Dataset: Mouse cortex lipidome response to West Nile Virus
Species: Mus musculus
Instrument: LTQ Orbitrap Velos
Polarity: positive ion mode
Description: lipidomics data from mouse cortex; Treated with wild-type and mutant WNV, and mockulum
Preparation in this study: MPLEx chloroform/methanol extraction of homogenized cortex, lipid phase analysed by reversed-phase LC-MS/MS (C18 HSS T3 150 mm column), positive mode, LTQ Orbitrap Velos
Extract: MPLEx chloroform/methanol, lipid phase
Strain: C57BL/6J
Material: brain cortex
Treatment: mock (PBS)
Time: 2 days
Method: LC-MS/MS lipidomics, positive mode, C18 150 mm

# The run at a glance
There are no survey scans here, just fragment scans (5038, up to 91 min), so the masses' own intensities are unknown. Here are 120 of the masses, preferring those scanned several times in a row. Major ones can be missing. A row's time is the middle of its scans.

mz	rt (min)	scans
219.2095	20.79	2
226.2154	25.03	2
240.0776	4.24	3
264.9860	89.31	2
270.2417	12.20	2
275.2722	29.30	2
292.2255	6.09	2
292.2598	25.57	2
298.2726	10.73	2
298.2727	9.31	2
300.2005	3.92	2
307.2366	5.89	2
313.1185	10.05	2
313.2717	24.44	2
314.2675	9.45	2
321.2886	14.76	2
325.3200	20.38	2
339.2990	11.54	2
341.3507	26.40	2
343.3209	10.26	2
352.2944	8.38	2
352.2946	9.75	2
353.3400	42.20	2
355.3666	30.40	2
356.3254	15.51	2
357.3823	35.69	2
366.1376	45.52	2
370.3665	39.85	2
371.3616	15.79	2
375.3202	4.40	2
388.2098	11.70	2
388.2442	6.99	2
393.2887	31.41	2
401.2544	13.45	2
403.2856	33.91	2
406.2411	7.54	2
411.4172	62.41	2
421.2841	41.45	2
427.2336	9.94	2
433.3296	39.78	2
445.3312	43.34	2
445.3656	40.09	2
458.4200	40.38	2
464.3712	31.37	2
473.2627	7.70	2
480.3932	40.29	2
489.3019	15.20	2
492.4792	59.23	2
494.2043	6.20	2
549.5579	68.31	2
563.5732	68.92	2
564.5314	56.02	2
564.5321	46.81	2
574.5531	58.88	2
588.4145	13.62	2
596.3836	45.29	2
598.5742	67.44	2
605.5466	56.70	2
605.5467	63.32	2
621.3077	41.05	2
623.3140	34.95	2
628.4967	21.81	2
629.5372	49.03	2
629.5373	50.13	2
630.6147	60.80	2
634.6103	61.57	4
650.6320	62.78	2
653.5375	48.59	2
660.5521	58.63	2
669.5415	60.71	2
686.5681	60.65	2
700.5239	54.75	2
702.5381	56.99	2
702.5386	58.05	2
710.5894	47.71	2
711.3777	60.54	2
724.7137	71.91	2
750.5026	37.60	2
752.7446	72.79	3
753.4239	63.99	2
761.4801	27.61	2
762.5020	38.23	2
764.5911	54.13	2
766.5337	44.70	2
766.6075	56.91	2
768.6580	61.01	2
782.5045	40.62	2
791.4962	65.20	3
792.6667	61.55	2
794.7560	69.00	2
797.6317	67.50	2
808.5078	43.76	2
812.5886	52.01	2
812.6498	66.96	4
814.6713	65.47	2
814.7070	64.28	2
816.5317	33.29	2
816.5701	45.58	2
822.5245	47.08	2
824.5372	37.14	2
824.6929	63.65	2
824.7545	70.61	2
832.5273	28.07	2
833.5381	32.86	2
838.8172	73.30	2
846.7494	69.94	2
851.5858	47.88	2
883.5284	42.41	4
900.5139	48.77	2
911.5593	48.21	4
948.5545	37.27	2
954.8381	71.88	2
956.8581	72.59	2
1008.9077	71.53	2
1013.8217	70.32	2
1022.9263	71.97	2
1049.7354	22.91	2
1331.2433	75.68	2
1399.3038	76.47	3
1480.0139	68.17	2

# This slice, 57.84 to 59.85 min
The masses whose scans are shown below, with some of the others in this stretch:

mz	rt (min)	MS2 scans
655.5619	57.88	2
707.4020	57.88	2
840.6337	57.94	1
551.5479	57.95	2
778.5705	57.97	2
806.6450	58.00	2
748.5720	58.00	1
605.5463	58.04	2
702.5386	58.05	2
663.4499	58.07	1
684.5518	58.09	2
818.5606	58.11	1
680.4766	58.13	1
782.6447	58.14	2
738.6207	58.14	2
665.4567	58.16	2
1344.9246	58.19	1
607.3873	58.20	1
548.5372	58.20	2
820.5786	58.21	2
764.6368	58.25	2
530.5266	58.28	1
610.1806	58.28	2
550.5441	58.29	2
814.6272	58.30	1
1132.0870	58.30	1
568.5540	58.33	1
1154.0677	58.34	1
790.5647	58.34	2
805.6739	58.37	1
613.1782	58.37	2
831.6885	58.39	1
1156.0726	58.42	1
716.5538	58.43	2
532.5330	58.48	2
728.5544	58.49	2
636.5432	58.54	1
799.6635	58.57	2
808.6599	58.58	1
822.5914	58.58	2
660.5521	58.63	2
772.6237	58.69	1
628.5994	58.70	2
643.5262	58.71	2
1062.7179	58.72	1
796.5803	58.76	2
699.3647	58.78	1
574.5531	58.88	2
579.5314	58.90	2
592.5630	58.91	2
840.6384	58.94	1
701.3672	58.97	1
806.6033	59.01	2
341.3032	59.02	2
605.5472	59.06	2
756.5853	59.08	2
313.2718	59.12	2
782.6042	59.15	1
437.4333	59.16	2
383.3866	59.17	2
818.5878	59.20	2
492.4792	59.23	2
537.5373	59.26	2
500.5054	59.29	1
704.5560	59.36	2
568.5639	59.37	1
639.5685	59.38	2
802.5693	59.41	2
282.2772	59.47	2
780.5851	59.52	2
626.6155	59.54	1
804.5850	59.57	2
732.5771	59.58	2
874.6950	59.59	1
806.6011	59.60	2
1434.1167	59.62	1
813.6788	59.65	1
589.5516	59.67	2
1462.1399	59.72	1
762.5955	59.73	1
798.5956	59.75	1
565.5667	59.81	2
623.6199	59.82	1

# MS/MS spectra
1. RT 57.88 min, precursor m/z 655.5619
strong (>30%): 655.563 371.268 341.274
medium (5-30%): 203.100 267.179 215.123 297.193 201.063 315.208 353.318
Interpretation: Ion formula C43H75O4+; adduct and structure open. A better scan would help confirm this. Much of the strong signal is not assigned to this ion.

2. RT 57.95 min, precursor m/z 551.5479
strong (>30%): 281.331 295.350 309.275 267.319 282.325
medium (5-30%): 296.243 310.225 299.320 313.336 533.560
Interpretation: Ion formula C35H71N2O2+; adduct and structure open. A better scan would help confirm this.

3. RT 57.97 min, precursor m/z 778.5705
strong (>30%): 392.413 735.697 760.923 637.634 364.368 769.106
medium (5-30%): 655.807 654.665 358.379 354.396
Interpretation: Ion formula C45H81NO7P+; adduct and structure open. A better scan would help confirm this. Much of the strong signal is not assigned to this ion.

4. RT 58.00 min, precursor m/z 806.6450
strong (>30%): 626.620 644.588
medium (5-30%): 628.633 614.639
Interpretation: Likely formula C48H87NO8 ([M+H]+, ion C48H88NO8+). A better scan would help confirm this.
Fragment ions: 626.620 C43H80NO+ | 644.588 C46H76O+•

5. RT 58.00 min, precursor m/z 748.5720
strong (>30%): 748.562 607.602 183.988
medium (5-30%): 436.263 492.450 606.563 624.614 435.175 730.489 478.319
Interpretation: Ion formula probably C41H81NO8P+. The selected precursor is its M+2 isotope peak.

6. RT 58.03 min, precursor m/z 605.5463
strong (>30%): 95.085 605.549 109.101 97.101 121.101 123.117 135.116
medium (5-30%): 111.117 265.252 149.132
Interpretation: Likely formula C39H74O5 ([M+H-H2O]+, ion C39H73O4+). Likely class: Glycerolipids.
Fragment ions: 95.085 C7H11+ | 97.101 C7H13+ | 109.101 C8H13+ | 111.117 C8H15+ | 121.101 C9H13+ | 123.117 C9H15+ | 135.116 C10H15+ | 149.132 C11H17+ | 265.252 C18H33O+ | 605.549 C39H73O4+ precursor

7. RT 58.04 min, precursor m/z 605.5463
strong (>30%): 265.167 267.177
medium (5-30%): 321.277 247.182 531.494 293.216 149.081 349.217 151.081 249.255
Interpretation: Ion formula C39H73O4+; adduct and structure open. A better scan would help confirm this.

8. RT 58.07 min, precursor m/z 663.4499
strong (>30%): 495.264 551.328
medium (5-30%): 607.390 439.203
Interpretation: [M+H]+ of C42H63O4P, probably Tris(2,4-di-tert-butylphenyl)phosphate, CC(C)(C)c1ccc(OP(=O)(Oc2ccc(C(C)(C)C)cc2C(C)(C)C)Oc2ccc(C(C)(C)C)cc2C(C)(C)C)c(C(C)(C)C)c1. Likely class: Organic phosphoric acids and derivatives.
Fragment ions: 439.203 C26H32O4P+ | 495.264 C30H40O4P+ | 551.328 C34H48O4P+ | 607.390 C38H56O4P+ (loss of C4H8)
Possible structures for C42H63O4P [M+H]+ (probability): 0.80 Tris(2,4-di-tert-butylphenyl)phosphate, CC(C)(C)c1ccc(OP(=O)(Oc2ccc(C(C)(C)C)cc2C(C)(C)C)Oc2ccc(C(C)(C)C)cc2C(C)(C)C)c(C(C)(C)C)c1 | 0.04 tris(3,5-ditert-butylphenyl) phosphate, CC(C)(C)c1cc(OP(=O)(Oc2cc(C(C)(C)C)cc(C(C)(C)C)c2)Oc2cc(C(C)(C)C)cc(C(C)(C)C)c2)cc(C(C)(C)C)c1 | 0.16 other

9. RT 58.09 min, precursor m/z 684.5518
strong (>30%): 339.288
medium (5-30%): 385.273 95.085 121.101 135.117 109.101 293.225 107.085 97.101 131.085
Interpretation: Ion formula probably C43H74NO5+.
Fragment ions: 95.085 C7H11+ | 97.101 C7H13+ | 107.085 C8H11+ | 109.101 C8H13+ | 121.101 C9H13+ | 131.085 C10H11+ | 135.117 C10H15+ | 293.225 C22H29+ | 339.288 C21H39O3+ | 385.273 C25H37O3+

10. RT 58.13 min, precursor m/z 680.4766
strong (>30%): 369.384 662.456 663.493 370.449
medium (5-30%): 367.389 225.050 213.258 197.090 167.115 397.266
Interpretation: Ion formula probably C42H67NO4P+. This ion alone may not settle the call. Much of the strong signal is not assigned to this ion.

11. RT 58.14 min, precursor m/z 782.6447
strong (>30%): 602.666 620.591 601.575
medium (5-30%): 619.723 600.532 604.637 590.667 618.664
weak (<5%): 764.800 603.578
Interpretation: Ion formula probably C46H88NO8+. A better scan would help confirm this. Much of the strong signal is not assigned to this ion.

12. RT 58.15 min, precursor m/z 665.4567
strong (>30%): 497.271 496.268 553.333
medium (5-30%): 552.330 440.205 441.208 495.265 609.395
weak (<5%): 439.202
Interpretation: Ion formula probably C42H64O4P+. The selected precursor is its M+2 isotope peak.

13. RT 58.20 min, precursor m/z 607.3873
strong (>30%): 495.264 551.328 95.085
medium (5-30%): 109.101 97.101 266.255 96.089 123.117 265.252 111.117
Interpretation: Likely formula C38H55O4P ([M+H]+, ion C38H56O4P+).
Fragment ions: 95.085 C7H11+ | 97.101 C7H13+ | 109.101 C8H13+ | 111.117 C8H15+ | 123.117 C9H15+ | 265.252 C18H33O+ | 495.264 C30H40O4P+ | 551.328 C34H48O4P+ (loss of C4H8)
Possible structures for C38H55O4P [M+H]+ (probability): 0.15 CC(C)(C)c1ccc(OP(=O)(Oc2ccc(C(C)(C)C)cc2C(C)(C)C)Oc2ccc(C(C)(C)C)cc2C(C)(C)C)cc1 (in silico) | 0.06 (2-tert-butylphenyl) bis(2,4-ditert-butylphenyl) phosphate, CC(C)(C)c1ccc(OP(=O)(Oc2ccccc2C(C)(C)C)Oc2ccc(C(C)(C)C)cc2C(C)(C)C)c(C(C)(C)C)c1 | 0.79 other

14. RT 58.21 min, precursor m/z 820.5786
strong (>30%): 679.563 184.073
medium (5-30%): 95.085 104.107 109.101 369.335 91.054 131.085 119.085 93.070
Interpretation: Ion formula C47H83NO8P+; adduct and structure open. Likely class: Glycerophospholipids.
Fragment ions: 91.054 C7H7+ | 93.070 C7H9+ | 95.085 C7H11+ | 104.107 C5H14NO+ | 109.101 C8H13+ | 119.085 C9H11+ | 131.085 C10H11+ | 184.073 C5H15NO4P+ | 369.335 C23H45O3+

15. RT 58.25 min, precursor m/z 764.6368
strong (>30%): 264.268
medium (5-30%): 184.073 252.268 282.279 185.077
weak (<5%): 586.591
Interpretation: Probably HexCer 40:2;O2, C46H87NO8, as [M+H-H2O]+.
Fragment ions: 252.268 C17H34N+ | 264.268 C18H34N+ | 282.279 C18H36NO+

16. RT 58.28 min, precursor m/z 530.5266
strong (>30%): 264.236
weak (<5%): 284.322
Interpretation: Ion formula probably C36H68NO+. A better scan would help confirm this. Much of the strong signal is not assigned to this ion.

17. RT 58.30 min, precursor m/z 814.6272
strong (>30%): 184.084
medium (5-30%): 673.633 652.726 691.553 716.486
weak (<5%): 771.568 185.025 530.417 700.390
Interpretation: Ion formula probably C46H89NO8P+. A better scan would help confirm this.

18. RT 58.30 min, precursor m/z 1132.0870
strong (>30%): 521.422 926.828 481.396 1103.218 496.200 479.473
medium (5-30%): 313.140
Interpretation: Ion formula C72H143N2O6+; adduct and structure open. This ion alone may not settle the call.

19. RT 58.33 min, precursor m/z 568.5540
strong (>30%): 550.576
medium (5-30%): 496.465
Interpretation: Ion formula probably C36H72NO3+. The selected precursor is its M+2 isotope peak.

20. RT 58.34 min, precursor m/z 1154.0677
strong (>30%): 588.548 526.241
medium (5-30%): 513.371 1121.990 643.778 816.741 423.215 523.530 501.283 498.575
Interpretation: Ion formula C72H142N2NaO6+; adduct and structure open. This ion alone may not settle the call. Much of the strong signal is not assigned to this ion.

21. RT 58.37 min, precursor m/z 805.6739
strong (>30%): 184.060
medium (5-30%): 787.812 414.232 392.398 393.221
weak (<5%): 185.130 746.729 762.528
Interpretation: Ion formula probably C45H94N2O7P+. A better scan would help confirm this.
Fragment ions: 184.060 C8H10NO4+

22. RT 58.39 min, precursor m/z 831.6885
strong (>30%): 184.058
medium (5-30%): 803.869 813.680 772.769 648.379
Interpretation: Ion formula probably C47H96N2O7P+. A better scan would help confirm this.

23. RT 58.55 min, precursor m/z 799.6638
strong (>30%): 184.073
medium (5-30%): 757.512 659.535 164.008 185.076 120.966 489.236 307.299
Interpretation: Level 3: SM 41:2;O2 | C46H91N2O6P | [M+H]+. Sum composition; the individual chains are not resolved.
Fragment ions: 184.073 C5H15NO4P+ | 307.299 C21H39O+ | 659.535 C38H76O6P+

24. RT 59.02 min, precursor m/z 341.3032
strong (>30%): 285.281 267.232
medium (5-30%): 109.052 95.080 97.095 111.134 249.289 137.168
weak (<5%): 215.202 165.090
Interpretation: Ion formula probably C21H41O3+.

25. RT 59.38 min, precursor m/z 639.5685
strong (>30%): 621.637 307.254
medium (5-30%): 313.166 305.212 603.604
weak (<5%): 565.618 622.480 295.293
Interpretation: Ion formula probably C43H75O3+. A better scan would help confirm this. Much of the strong signal is not assigned to this ion.

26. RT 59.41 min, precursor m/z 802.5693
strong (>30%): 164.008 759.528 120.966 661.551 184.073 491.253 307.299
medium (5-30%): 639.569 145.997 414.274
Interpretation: Ion formula probably C45H82NNaO7P+. Likely class: Glycerophospholipids.
Fragment ions: 145.997 C2H6NNaO3P+ | 164.008 C2H8NNaO4P+ | 307.299 C21H39O+ | 414.274 C20H42NNaO4P+ | 491.253 C25H41NaO6P+ | 759.528 C43H77NaO7P+ (loss of C2H5N)

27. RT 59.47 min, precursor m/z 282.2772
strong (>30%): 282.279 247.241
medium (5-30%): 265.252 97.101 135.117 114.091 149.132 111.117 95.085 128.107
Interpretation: A weak lead: FA 18:1 amide, C18H35NO, [M+H]+.
Fragment ions: 95.085 C7H11+ | 97.101 C7H13+ | 111.117 C8H15+ | 114.091 C6H12NO+ | 128.107 C7H14NO+ | 135.117 C10H15+ | 149.132 C11H17+ | 247.241 C18H31+ (loss of H2O + NH3) | 265.252 C18H33O+ (loss of NH3) | 282.279 C18H36NO+ precursor

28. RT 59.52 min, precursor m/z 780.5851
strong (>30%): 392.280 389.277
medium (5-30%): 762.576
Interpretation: Likely formula C45H82NO7P ([M+H]+, ion C45H83NO7P+).
Fragment ions: 392.280 C23H38NO4+ | 762.576 C45H81NO6P+ (loss of H2O)

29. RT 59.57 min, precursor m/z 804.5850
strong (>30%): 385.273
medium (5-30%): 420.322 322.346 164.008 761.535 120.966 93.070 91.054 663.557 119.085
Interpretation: C47H82NO7P, seen as [M+H]+: PE O-42:7.
Fragment ions: 91.054 C7H7+ | 93.070 C7H9+ | 119.085 C9H11+ | 322.346 C22H44N+ | 385.273 C25H37O3+ | 420.322 C22H47NO4P+ | 761.535 C44H76NO7P+•

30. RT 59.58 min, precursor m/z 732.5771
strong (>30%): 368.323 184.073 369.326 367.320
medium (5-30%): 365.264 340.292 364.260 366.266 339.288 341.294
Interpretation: Ion formula probably C41H81NO7P+. The selected precursor is its M+2 isotope peak.

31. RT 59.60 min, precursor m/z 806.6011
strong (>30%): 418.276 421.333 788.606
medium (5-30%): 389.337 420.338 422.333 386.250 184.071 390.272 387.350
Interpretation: Ion formula probably C47H85NO7P+. A better scan would help confirm this.
Fragment ions: 421.333 C29H43NO+•

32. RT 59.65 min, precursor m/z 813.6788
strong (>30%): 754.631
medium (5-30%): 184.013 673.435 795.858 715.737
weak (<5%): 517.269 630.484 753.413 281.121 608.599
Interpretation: Lipid SM 42:2;O2 (C47H93N2O6P, [M+H]+); chains and positions are not fixed. A better scan would help confirm this.
Fragment ions: 630.484 C35H69NO6P+

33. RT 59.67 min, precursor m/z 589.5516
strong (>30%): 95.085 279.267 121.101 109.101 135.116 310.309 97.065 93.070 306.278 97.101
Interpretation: Likely formula C39H72O3 ([M+H]+, ion C39H73O3+).
Fragment ions: 93.070 C7H9+ | 95.085 C7H11+ | 97.065 C6H9O+ | 97.101 C7H13+ | 109.101 C8H13+ | 121.101 C9H13+ | 135.116 C10H15+ | 279.267 C19H35O+

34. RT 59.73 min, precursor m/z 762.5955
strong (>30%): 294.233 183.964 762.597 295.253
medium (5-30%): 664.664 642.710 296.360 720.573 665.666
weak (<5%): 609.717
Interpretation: Ion formula probably C42H85NO8P+.
Fragment ions: 183.964 C2H3NO7P+ | 762.597 C42H85NO8P+ precursor

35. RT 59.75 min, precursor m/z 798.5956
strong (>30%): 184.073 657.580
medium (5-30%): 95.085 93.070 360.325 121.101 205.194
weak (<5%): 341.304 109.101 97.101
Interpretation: Ion formula C45H85NO8P+; adduct and structure open. Likely class: Glycerophospholipids.
Fragment ions: 93.070 C7H9+ | 95.085 C7H11+ | 97.101 C7H13+ | 109.101 C8H13+ | 121.101 C9H13+ | 184.073 C5H15NO4P+ | 205.194 C15H25+ | 341.304 C21H41O3+ | 360.325 C24H42NO+ | 657.580 C43H77O4+

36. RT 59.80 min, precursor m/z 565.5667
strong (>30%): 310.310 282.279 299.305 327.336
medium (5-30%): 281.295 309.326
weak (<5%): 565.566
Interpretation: Likely N-[2-(hexadecanoylamino)ethyl]octadecanamide, CCCCCCCCCCCCCCCCCC(=O)NCCNC(=O)CCCCCCCCCCCCCCC or a close isomer (C36H72N2O2, [M+H]+). Likely class: Fatty Acyls.
Fragment ions: 281.295 C18H37N2+ | 282.279 C18H36NO+ | 299.305 C18H39N2O+ | 309.326 C20H41N2+ | 310.310 C20H40NO+ | 327.336 C20H43N2O+ | 565.566 C36H73N2O2+ precursor

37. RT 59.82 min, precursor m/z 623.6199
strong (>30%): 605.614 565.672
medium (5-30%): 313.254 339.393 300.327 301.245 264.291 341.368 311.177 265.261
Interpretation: Reads as inorganic or metal-containing ion. A better scan would help confirm this.

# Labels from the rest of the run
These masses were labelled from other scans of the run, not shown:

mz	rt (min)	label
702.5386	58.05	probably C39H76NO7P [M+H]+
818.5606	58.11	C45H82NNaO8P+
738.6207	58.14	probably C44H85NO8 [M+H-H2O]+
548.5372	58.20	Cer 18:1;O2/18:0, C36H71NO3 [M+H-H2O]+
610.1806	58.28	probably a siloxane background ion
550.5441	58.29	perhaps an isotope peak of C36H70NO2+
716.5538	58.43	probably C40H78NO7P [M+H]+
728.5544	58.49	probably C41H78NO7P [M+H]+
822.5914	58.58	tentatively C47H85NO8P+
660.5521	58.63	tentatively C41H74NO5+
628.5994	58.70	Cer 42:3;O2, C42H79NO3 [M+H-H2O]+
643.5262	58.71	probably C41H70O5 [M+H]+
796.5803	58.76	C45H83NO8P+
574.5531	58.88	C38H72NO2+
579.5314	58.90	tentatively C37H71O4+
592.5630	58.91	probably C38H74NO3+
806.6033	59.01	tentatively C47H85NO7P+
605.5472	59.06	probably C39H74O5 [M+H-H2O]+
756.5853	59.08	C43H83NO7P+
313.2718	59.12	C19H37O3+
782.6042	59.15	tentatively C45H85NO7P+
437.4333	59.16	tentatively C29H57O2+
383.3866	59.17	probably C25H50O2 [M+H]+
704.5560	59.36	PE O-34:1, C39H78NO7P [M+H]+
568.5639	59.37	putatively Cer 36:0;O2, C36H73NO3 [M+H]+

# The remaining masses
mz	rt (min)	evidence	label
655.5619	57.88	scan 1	probably C43H75O4+ (the spectrum may be mixed)
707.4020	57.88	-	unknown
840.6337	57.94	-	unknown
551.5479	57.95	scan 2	probably C35H71N2O2+
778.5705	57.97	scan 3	probably C45H81NO7P+ (the spectrum may be mixed)
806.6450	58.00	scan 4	probably C48H87NO8 [M+H]+
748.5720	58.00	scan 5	perhaps an isotope peak of C41H81NO8P+
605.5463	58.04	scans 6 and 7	probably C39H74O5 [M+H-H2O]+
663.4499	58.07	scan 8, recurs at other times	likely Tris(2,4-di-tert-butylphenyl)phosphate, C42H63O4P [M+H]+, usually a lab contaminant (perhaps background, or a peak's tail)
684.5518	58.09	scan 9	tentatively C43H74NO5+
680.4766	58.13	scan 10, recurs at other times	tentatively C42H67NO4P+ (the spectrum may be mixed) (perhaps background, or a peak's tail)
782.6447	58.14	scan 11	tentatively C46H88NO8+ (the spectrum may be mixed)
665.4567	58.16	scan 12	perhaps an isotope peak of C42H64O4P+
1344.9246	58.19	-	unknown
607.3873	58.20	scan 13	probably C38H55O4P [M+H]+
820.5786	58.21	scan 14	C47H83NO8P+
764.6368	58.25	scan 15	likely HexCer 40:2;O2, C46H87NO8 [M+H-H2O]+
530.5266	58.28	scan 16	tentatively C36H68NO+ (the spectrum may be mixed)
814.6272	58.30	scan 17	tentatively C46H89NO8P+
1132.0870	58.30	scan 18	probably C72H143N2O6+
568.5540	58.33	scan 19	perhaps an isotope peak of C36H72NO3+
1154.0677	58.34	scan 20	probably C72H142N2NaO6+ (the spectrum may be mixed)
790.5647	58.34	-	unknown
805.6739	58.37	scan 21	tentatively C45H94N2O7P+
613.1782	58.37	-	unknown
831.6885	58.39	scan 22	tentatively C47H96N2O7P+
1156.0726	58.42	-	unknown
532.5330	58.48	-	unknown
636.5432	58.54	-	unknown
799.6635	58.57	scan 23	SM 41:2;O2, C46H91N2O6P [M+H]+
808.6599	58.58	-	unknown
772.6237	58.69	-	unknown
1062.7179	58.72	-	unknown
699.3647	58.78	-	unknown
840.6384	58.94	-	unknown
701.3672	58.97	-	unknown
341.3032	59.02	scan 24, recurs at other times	tentatively C21H41O3+ (perhaps background, or a peak's tail)
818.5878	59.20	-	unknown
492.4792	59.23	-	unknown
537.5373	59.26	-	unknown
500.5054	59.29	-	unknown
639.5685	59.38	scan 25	tentatively C43H75O3+ (the spectrum may be mixed)
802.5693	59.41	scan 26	tentatively C45H82NNaO7P+
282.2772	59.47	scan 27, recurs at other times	tentatively FA 18:1 amide, C18H35NO [M+H]+, usually a lab contaminant (perhaps background, or a peak's tail)
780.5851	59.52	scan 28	probably C45H82NO7P [M+H]+
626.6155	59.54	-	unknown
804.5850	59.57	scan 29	putatively PE O-42:7, C47H82NO7P [M+H]+
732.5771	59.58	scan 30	perhaps an isotope peak of C41H81NO7P+
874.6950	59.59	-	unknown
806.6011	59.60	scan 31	tentatively C47H85NO7P+
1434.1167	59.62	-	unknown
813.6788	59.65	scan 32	likely SM 42:2;O2, C47H93N2O6P [M+H]+
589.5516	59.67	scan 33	probably C39H72O3 [M+H]+
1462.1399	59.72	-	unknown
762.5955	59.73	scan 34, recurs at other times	tentatively C42H85NO8P+ (perhaps background, or a peak's tail)
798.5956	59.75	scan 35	C45H85NO8P+
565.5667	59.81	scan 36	likely N-[2-(hexadecanoylamino)ethyl]octadecanamide or an isomer, C36H72N2O2 [M+H]+, usually a lab contaminant
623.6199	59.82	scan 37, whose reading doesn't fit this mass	unknown